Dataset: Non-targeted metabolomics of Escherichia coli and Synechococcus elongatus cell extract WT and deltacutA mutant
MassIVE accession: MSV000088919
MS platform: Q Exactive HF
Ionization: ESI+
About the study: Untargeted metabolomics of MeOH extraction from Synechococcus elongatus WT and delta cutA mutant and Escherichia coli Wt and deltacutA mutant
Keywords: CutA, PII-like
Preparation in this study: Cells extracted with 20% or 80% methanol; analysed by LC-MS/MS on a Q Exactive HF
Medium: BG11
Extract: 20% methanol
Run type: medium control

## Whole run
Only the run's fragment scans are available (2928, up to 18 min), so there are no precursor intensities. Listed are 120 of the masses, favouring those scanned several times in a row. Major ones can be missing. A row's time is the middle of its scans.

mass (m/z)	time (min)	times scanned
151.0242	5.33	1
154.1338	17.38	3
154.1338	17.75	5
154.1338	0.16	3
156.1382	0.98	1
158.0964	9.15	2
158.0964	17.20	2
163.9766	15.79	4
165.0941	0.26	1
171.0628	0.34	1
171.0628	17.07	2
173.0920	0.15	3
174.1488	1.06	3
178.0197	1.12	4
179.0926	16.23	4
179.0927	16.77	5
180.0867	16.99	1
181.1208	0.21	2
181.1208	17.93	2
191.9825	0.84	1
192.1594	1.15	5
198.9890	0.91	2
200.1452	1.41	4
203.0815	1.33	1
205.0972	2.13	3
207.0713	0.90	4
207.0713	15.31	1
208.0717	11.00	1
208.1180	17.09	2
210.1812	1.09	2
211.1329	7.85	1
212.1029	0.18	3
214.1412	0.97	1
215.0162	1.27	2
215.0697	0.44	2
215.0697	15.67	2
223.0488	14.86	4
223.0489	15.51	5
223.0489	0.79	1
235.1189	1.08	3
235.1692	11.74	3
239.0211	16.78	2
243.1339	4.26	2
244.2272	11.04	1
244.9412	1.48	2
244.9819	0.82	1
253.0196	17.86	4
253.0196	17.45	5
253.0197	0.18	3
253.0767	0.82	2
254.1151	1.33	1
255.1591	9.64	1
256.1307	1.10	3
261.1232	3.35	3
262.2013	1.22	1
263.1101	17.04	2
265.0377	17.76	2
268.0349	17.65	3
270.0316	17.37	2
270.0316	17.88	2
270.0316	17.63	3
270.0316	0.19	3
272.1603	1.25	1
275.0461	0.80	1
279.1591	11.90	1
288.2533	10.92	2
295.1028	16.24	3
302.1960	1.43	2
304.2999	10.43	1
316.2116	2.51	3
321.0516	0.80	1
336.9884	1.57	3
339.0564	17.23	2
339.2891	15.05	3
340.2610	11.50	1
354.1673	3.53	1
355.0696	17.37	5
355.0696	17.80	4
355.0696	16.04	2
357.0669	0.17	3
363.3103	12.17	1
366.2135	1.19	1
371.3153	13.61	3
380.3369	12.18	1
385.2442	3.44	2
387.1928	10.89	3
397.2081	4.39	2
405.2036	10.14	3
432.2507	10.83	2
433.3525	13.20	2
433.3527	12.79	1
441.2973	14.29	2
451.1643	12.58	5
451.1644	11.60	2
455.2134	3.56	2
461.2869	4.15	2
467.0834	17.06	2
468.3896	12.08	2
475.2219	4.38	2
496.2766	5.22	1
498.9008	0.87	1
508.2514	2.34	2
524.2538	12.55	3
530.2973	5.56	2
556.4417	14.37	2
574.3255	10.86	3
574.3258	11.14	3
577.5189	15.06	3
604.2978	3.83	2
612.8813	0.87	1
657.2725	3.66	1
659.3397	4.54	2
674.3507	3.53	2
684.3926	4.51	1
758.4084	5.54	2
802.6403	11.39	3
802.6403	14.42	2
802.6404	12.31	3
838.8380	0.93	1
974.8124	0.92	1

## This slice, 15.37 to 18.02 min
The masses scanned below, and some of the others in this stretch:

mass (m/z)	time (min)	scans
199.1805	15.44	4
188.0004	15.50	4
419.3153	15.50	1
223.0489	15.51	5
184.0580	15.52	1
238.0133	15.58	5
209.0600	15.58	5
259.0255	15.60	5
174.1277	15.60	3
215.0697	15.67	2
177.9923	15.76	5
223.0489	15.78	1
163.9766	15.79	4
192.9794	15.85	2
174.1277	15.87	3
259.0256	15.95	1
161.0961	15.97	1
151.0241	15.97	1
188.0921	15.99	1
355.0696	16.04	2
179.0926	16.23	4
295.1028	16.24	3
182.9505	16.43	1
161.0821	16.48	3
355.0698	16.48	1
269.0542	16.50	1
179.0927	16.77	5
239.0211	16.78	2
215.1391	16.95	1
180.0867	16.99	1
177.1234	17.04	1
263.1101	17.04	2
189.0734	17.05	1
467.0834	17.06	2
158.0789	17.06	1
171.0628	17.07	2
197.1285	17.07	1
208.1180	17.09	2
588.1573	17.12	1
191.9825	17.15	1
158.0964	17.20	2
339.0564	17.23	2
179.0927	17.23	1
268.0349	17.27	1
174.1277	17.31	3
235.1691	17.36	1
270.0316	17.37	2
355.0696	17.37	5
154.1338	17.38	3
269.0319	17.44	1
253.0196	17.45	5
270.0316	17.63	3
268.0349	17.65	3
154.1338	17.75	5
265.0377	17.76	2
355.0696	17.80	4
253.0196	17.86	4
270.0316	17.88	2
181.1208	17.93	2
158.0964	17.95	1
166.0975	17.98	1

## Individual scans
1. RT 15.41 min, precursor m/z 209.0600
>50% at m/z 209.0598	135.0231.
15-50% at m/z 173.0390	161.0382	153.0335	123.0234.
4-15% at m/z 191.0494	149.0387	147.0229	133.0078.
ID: Formula only (level 4): ion C14H9O2+; adduct uncertain.

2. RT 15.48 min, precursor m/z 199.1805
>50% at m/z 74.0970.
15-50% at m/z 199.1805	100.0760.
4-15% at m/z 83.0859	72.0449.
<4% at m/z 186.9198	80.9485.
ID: Ion C11H23N2O+, likely [M+H]+ of C11H22N2O; structure open. Likely class: Organic carbonic acids and derivatives.
Peaks: 72.0449: C3H6NO+; 74.0970: C4H12N+; 83.0859: C6H11+; 100.0760: C5H10NO+ loss of C6H13N; 199.1805: C11H23N2O+ precursor
Candidates for C11H22N2O [M+H]+, with the chance of each: 3-cyclohexyl-1,1-diethylurea, CCN(CC)C(=O)NC1CCCCC1: 0.20; something else: 0.80

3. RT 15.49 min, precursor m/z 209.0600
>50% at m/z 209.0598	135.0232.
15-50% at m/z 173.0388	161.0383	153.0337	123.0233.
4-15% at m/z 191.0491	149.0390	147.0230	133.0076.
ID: Formula only (level 4): ion C14H9O2+; adduct uncertain.

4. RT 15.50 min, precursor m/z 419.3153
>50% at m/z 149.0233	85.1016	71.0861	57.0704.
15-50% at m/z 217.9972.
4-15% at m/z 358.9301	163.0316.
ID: Formula only (level 4): ion C26H43O4+; adduct uncertain.
Peaks: 57.0704: C4H9+; 71.0861: C5H11+; 85.1016: C6H13+; 149.0233: C8H5O3+

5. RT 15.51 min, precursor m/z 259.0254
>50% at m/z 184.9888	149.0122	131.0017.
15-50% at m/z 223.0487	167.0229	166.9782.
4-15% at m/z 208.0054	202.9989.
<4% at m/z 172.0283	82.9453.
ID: Reads as metal adduct ion.

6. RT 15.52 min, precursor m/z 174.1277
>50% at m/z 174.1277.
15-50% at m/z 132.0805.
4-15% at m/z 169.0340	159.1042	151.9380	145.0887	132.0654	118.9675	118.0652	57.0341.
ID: Ion C12H16N+, likely [M+H]+ of C12H15N; structure open.
Peaks: 118.0652: C8H8N+ loss of C4H8; 132.0805: C9H10N+ loss of C3H6; 145.0887: C10H11N+•; 159.1042: C11H13N+•; 174.1277: C12H16N+ precursor
Candidates for C12H15N [M+H]+, with the chance of each: 2,2,4-Trimethyl-1,2-dihydroquinoline, CC1=CC(C)(C)Nc2ccccc21: 0.14; something else: 0.86

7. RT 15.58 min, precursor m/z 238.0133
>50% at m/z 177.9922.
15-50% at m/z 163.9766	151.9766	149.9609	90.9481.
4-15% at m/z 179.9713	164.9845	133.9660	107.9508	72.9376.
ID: Reads as inorganic or metal-containing ion.

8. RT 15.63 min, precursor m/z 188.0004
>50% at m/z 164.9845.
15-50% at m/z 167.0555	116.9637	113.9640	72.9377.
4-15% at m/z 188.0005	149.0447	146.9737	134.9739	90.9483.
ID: Reads as inorganic or metal-containing ion.

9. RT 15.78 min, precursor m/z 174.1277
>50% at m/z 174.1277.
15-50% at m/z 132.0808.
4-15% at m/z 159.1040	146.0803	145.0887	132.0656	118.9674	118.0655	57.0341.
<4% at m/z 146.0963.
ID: Likely 2,2,4-Trimethyl-1,2-dihydroquinoline, CC1=CC(C)(C)Nc2ccccc21 (C12H15N, [M+H]+).
Peaks: 118.0655: C8H8N+ loss of C4H8; 132.0808: C9H10N+ loss of C3H6; 145.0887: C10H11N+•; 146.0963: C10H12N+ loss of C2H4; 159.1040: C11H13N+•; 174.1277: C12H16N+ precursor
Candidates for C12H15N [M+H]+, with the chance of each: 2,2,4-Trimethyl-1,2-dihydroquinoline, CC1=CC(C)(C)Nc2ccccc21: 0.81; something else: 0.19

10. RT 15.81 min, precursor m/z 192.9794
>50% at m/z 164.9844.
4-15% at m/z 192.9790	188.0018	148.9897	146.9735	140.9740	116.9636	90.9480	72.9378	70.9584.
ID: Reads as inorganic or metal-containing ion.

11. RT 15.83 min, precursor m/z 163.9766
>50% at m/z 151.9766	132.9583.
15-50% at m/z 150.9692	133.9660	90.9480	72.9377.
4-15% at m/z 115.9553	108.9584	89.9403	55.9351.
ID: Reads as inorganic or metal-containing ion.

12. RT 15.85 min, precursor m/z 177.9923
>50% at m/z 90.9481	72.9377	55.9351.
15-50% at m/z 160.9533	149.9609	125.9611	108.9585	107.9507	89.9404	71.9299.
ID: Reads as inorganic or metal-containing ion.

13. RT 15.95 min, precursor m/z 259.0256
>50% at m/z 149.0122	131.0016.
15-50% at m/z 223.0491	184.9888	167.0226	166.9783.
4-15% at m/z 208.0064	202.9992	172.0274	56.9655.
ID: Reads as metal adduct ion.

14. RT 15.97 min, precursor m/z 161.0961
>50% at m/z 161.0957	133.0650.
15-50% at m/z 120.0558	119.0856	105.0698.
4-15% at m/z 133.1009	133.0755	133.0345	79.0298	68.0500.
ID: The ion is C11H13O+.
Peaks: 105.0698: C8H9+ loss of C3H4O; 119.0856: C9H11+ loss of C2H2O; 133.0650: C9H9O+ loss of C2H4; 133.1009: C10H13+ loss of CO; 161.0957: C11H13O+ precursor
Candidates for C11H14O2 [M+H-H2O]+, with the chance of each: 3-(4-ethylphenyl)propanoic Acid, CCc1ccc(CCC(=O)O)cc1: 0.12; Ethyl 3-phenylpropionate, CCOC(=O)CCc1ccccc1: 0.06; something else: 0.82

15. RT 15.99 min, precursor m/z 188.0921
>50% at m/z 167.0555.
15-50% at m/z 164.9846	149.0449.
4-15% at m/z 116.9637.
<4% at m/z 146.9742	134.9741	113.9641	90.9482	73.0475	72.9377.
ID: Reads as siloxane background ion.

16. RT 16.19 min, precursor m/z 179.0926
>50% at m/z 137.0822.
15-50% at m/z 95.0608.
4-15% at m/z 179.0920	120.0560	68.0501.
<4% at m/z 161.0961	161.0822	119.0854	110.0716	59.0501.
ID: The ion is C8H11N4O+.
Peaks: 68.0501: C4H6N+; 95.0608: C5H7N2+ loss of C3H4N2O; 120.0560: C6H6N3+ loss of C2H5NO; 137.0822: C6H9N4+ loss of C2H2O; 179.0920: C8H11N4O+ precursor

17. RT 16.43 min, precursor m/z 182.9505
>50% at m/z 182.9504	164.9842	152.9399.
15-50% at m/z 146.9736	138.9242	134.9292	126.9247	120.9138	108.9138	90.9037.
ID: Reads as inorganic or metal-containing ion.

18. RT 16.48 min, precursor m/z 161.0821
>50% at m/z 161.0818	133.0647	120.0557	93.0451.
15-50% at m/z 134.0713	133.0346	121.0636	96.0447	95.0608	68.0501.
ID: The ion is C8H9N4+.
Peaks: 68.0501: C4H6N+ loss of C4H3N3; 93.0451: C5H5N2+ loss of C3H4N2; 95.0608: C5H7N2+ loss of C3H2N2; 120.0557: C6H6N3+ loss of C2H3N; 121.0636: C6H7N3+•; 134.0713: C7H8N3+ loss of HCN; 161.0818: C8H9N4+ precursor

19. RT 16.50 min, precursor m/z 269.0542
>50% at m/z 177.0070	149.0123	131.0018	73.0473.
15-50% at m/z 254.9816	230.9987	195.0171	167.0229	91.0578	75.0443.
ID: Reads as metal adduct ion.

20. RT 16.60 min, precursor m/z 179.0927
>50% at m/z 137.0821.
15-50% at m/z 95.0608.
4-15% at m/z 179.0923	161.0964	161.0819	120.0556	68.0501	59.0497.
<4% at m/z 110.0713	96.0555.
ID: Ion C8H11N4O+, likely [M+H]+ of C8H10N4O; structure open.
Peaks: 59.0497: C3H7O+; 68.0501: C4H6N+; 95.0608: C5H7N2+ loss of C3H4N2O; 120.0556: C6H6N3+ loss of C2H5NO; 137.0821: C6H9N4+ loss of C2H2O; 161.0819: C8H9N4+ loss of H2O; 179.0923: C8H11N4O+ precursor

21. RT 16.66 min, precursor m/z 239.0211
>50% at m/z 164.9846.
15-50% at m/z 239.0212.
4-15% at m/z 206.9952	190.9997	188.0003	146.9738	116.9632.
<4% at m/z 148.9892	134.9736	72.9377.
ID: Probably not a sample metabolite as such: iron adduct ion, FeC6H15O6+.

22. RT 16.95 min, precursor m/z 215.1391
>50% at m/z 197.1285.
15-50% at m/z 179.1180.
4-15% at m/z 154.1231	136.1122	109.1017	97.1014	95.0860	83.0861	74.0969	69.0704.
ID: Neutral formula C10H18N2O3 ([M+H]+); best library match Dethiobiotin, SMILES CC1N=C(O)NC1CCCCCC(=O)O.
Peaks: 69.0704: C5H9+; 95.0860: C7H11+; 109.1017: C8H13+; 136.1122: C9H14N+ loss of CH5NO3; 154.1231: C9H16NO+ loss of CH3NO2; 179.1180: C10H15N2O+ loss of 2 H2O; 197.1285: C10H17N2O2+ loss of H2O

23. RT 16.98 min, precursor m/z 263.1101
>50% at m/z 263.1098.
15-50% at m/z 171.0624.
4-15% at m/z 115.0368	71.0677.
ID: The ion is C9H20NaO7+.
Peaks: 115.0368: C3H8NaO3+; 171.0624: C6H12NaO4+ loss of C3H8O3; 263.1098: C9H20NaO7+ precursor

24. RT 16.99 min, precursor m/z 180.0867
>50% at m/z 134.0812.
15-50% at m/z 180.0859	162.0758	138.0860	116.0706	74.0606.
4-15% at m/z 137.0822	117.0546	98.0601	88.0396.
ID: Ion C6H14NO5+, likely [M+H]+ of C6H13NO5; structure open.
Peaks: 74.0606: C3H8NO+; 88.0396: C3H6NO2+ loss of C3H8O3; 98.0601: C5H8NO+; 116.0706: C5H10NO2+ loss of CH2O2 + H2O; 117.0546: C5H9O3+ loss of CH5NO2; 134.0812: C5H12NO3+ loss of CH2O2; 162.0758: C6H12NO4+ loss of H2O; 180.0859: C6H14NO5+ precursor
Candidates for C6H13NO5 [M+H]+, with the chance of each: 2-(2,3,4-trihydroxybutylamino)acetic acid, O=C(O)CNCC(O)C(O)CO: 0.17; CNC(C(=O)O)C(O)C(O)CO (in silico): 0.04; something else: 0.79

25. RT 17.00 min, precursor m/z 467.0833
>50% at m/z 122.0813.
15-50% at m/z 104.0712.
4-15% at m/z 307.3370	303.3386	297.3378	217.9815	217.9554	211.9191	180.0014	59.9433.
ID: By mass alone: 122.0813 C4H12NO3+, 104.0712 C4H10NO2+.

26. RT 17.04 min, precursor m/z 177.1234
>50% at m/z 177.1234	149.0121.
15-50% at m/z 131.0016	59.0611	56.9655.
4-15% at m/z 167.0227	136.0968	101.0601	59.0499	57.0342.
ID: Ion C7H17N2O3+, likely [M+H]+ of C7H16N2O3; structure open.

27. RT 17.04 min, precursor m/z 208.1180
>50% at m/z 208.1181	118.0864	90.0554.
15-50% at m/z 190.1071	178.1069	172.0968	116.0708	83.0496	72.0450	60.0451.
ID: The ion is C8H18NO5+.
Peaks: 60.0451: C2H6NO+; 72.0450: C3H6NO+; 83.0496: C5H7O+; 90.0554: C3H8NO2+; 116.0708: C5H10NO2+ loss of C3H8O3; 118.0864: C5H12NO2+ loss of C3H6O3; 172.0968: C8H14NO3+ loss of 2 H2O; 178.1069: C7H16NO4+ loss of CH2O; 190.1071: C8H16NO4+ loss of H2O; 208.1181: C8H18NO5+ precursor

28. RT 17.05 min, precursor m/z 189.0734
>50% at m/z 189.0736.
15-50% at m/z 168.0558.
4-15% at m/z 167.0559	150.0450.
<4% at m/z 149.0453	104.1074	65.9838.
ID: Not annotated.

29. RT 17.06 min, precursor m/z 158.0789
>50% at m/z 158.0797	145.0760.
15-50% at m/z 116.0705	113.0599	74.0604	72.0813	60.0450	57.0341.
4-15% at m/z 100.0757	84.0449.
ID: By mass alone: 116.0705 C5H10NO2+, 84.0449 C4H6NO+, 74.0604 C3H8NO+, 72.0813 C4H10N+.

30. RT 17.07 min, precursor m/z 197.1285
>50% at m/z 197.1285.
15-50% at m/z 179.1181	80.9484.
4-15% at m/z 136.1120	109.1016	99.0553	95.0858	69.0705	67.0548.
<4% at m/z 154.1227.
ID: [M+H-H2O]+ of C10H18N2O3; best candidate, uncertain: Dethiobiotin, CC1NC(=O)NC1CCCCCC(=O)O.
Peaks: 67.0548: C5H7+; 69.0705: C5H9+; 95.0858: C7H11+; 99.0553: C4H7N2O+ loss of C6H10O; 109.1016: C8H13+ loss of C2H4N2O2; 136.1120: C9H14N+ loss of CH3NO2; 154.1227: C9H16NO+ loss of HNCO; 179.1181: C10H15N2O+ loss of H2O; 197.1285: C10H17N2O2+ precursor
Candidates for C10H18N2O3 [M+H-H2O]+, with the chance of each: Dethiobiotin, CC1NC(=O)NC1CCCCCC(=O)O: 0.53; 6-(2-oxo-1,3-diazinan-4-yl)hexanoic acid, O=C(O)CCCCCC1CCNC(=O)N1: 0.15; something else: 0.32

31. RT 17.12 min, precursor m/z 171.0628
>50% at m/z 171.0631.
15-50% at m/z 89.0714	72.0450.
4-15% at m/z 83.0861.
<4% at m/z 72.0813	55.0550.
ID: Tentative composition C6H12NaO4+.

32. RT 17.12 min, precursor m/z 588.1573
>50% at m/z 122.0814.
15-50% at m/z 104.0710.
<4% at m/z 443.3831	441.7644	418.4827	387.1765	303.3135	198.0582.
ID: By mass alone: 122.0814 C4H12NO3+, 104.0710 C4H10NO2+.

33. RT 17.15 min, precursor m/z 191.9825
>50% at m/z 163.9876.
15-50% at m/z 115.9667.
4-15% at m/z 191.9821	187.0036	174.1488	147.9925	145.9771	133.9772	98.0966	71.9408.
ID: Reads as inorganic or metal-containing ion.

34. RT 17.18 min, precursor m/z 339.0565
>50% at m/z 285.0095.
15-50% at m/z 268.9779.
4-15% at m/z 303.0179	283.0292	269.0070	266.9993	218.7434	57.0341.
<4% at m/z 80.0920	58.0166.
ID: Reads as siloxane background ion.

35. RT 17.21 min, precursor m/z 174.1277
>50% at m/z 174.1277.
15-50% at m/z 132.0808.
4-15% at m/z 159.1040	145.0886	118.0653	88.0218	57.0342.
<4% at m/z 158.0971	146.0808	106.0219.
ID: Ion C12H16N+, likely [M+H]+ of C12H15N; structure open.
Peaks: 118.0653: C8H8N+ loss of C4H8; 132.0808: C9H10N+ loss of C3H6; 145.0886: C10H11N+•; 158.0971: C11H12N+ loss of CH4; 159.1040: C11H13N+•; 174.1277: C12H16N+ precursor
Candidates for C12H15N [M+H]+, with the chance of each: 2,2,4-Trimethyl-1,2-dihydroquinoline, CC1=CC(C)(C)Nc2ccccc21: 0.48; something else: 0.52

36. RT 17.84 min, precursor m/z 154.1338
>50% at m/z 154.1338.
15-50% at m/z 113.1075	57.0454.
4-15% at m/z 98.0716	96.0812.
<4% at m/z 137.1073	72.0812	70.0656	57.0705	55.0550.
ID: The ion is C8H16N3+.
Peaks: 55.0550: C4H7+ loss of C4H9N3; 57.0454: C2H5N2+ loss of C6H11N; 57.0705: C4H9+ loss of C4H7N3; 70.0656: C4H8N+ loss of C4H8N2; 72.0812: C4H10N+ loss of C4H6N2; 96.0812: C6H10N+ loss of C2H6N2; 98.0716: C4H8N3+ loss of C4H8; 113.1075: C6H13N2+ loss of C2H3N; 137.1073: C8H13N2+ loss of NH3; 154.1338: C8H16N3+ precursor

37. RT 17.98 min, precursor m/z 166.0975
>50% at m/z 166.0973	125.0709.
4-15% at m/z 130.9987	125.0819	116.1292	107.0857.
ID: The ion is C8H12N3O+.
Peaks: 125.0709: C6H9N2O+ loss of C2H3N; 166.0973: C8H12N3O+ precursor

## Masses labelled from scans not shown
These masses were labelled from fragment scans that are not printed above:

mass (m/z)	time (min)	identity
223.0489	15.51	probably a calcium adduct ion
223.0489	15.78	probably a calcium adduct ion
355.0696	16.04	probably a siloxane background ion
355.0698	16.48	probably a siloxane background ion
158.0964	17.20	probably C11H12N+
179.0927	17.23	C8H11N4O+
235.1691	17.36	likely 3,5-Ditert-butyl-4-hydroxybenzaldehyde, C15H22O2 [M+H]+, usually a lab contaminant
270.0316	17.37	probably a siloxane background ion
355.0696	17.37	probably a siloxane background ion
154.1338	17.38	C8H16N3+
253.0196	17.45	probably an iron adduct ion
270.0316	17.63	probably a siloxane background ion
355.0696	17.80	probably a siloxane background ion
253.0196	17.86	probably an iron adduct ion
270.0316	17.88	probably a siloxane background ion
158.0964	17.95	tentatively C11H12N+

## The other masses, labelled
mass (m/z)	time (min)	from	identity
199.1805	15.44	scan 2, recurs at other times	probably C11H22N2O [M+H]+ (perhaps background, or a peak's tail)
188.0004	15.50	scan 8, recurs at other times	probably an inorganic or metal-containing ion (perhaps background, or a peak's tail)
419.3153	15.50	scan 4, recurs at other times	C26H43O4+ (perhaps background, or a peak's tail)
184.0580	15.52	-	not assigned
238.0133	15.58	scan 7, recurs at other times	probably an inorganic or metal-containing ion (perhaps background, or a peak's tail)
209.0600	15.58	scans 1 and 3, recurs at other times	C14H9O2+ (perhaps background, or a peak's tail)
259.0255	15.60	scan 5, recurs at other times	probably a metal adduct ion (perhaps background, or a peak's tail)
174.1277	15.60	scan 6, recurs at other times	probably C12H15N [M+H]+ (perhaps background, or a peak's tail)
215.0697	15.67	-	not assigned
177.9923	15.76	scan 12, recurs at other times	probably an inorganic or metal-containing ion (perhaps background, or a peak's tail)
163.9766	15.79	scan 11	probably an inorganic or metal-containing ion
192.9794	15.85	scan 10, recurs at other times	probably an inorganic or metal-containing ion (perhaps background, or a peak's tail)
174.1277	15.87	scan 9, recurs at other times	likely 2,2,4-Trimethyl-1,2-dihydroquinoline, C12H15N [M+H]+, usually a lab contaminant (perhaps background, or a peak's tail)
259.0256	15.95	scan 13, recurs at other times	probably a metal adduct ion (perhaps background, or a peak's tail)
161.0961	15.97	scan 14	C11H13O+
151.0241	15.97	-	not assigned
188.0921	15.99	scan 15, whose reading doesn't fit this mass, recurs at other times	not assigned (perhaps background, or a peak's tail)
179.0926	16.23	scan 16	C8H11N4O+
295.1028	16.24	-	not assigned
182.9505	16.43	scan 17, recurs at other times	probably an inorganic or metal-containing ion (perhaps background, or a peak's tail)
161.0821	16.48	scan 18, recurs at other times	C8H9N4+ (perhaps background, or a peak's tail)
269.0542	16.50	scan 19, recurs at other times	probably a metal adduct ion (perhaps background, or a peak's tail)
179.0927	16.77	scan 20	probably C8H10N4O [M+H]+
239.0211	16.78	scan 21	probably an iron adduct ion
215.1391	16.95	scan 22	putatively Dethiobiotin, C10H18N2O3 [M+H]+
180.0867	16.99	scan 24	probably C6H13NO5 [M+H]+
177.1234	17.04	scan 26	probably C7H16N2O3 [M+H]+
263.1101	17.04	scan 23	C9H20NaO7+
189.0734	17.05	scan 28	not assigned
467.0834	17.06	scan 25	not assigned
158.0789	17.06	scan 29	not assigned
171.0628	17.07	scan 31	tentatively C6H12NaO4+
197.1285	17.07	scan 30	tentatively Dethiobiotin, C10H18N2O3 [M+H-H2O]+
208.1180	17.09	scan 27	C8H18NO5+
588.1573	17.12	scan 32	not assigned
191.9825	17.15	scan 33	probably an inorganic or metal-containing ion
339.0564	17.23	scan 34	probably a siloxane background ion
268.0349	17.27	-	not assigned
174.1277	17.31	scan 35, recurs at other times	probably C12H15N [M+H]+ (perhaps background, or a peak's tail)
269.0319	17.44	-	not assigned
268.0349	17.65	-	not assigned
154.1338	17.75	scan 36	C8H16N3+
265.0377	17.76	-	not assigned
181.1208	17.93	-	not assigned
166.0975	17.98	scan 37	C8H12N3O+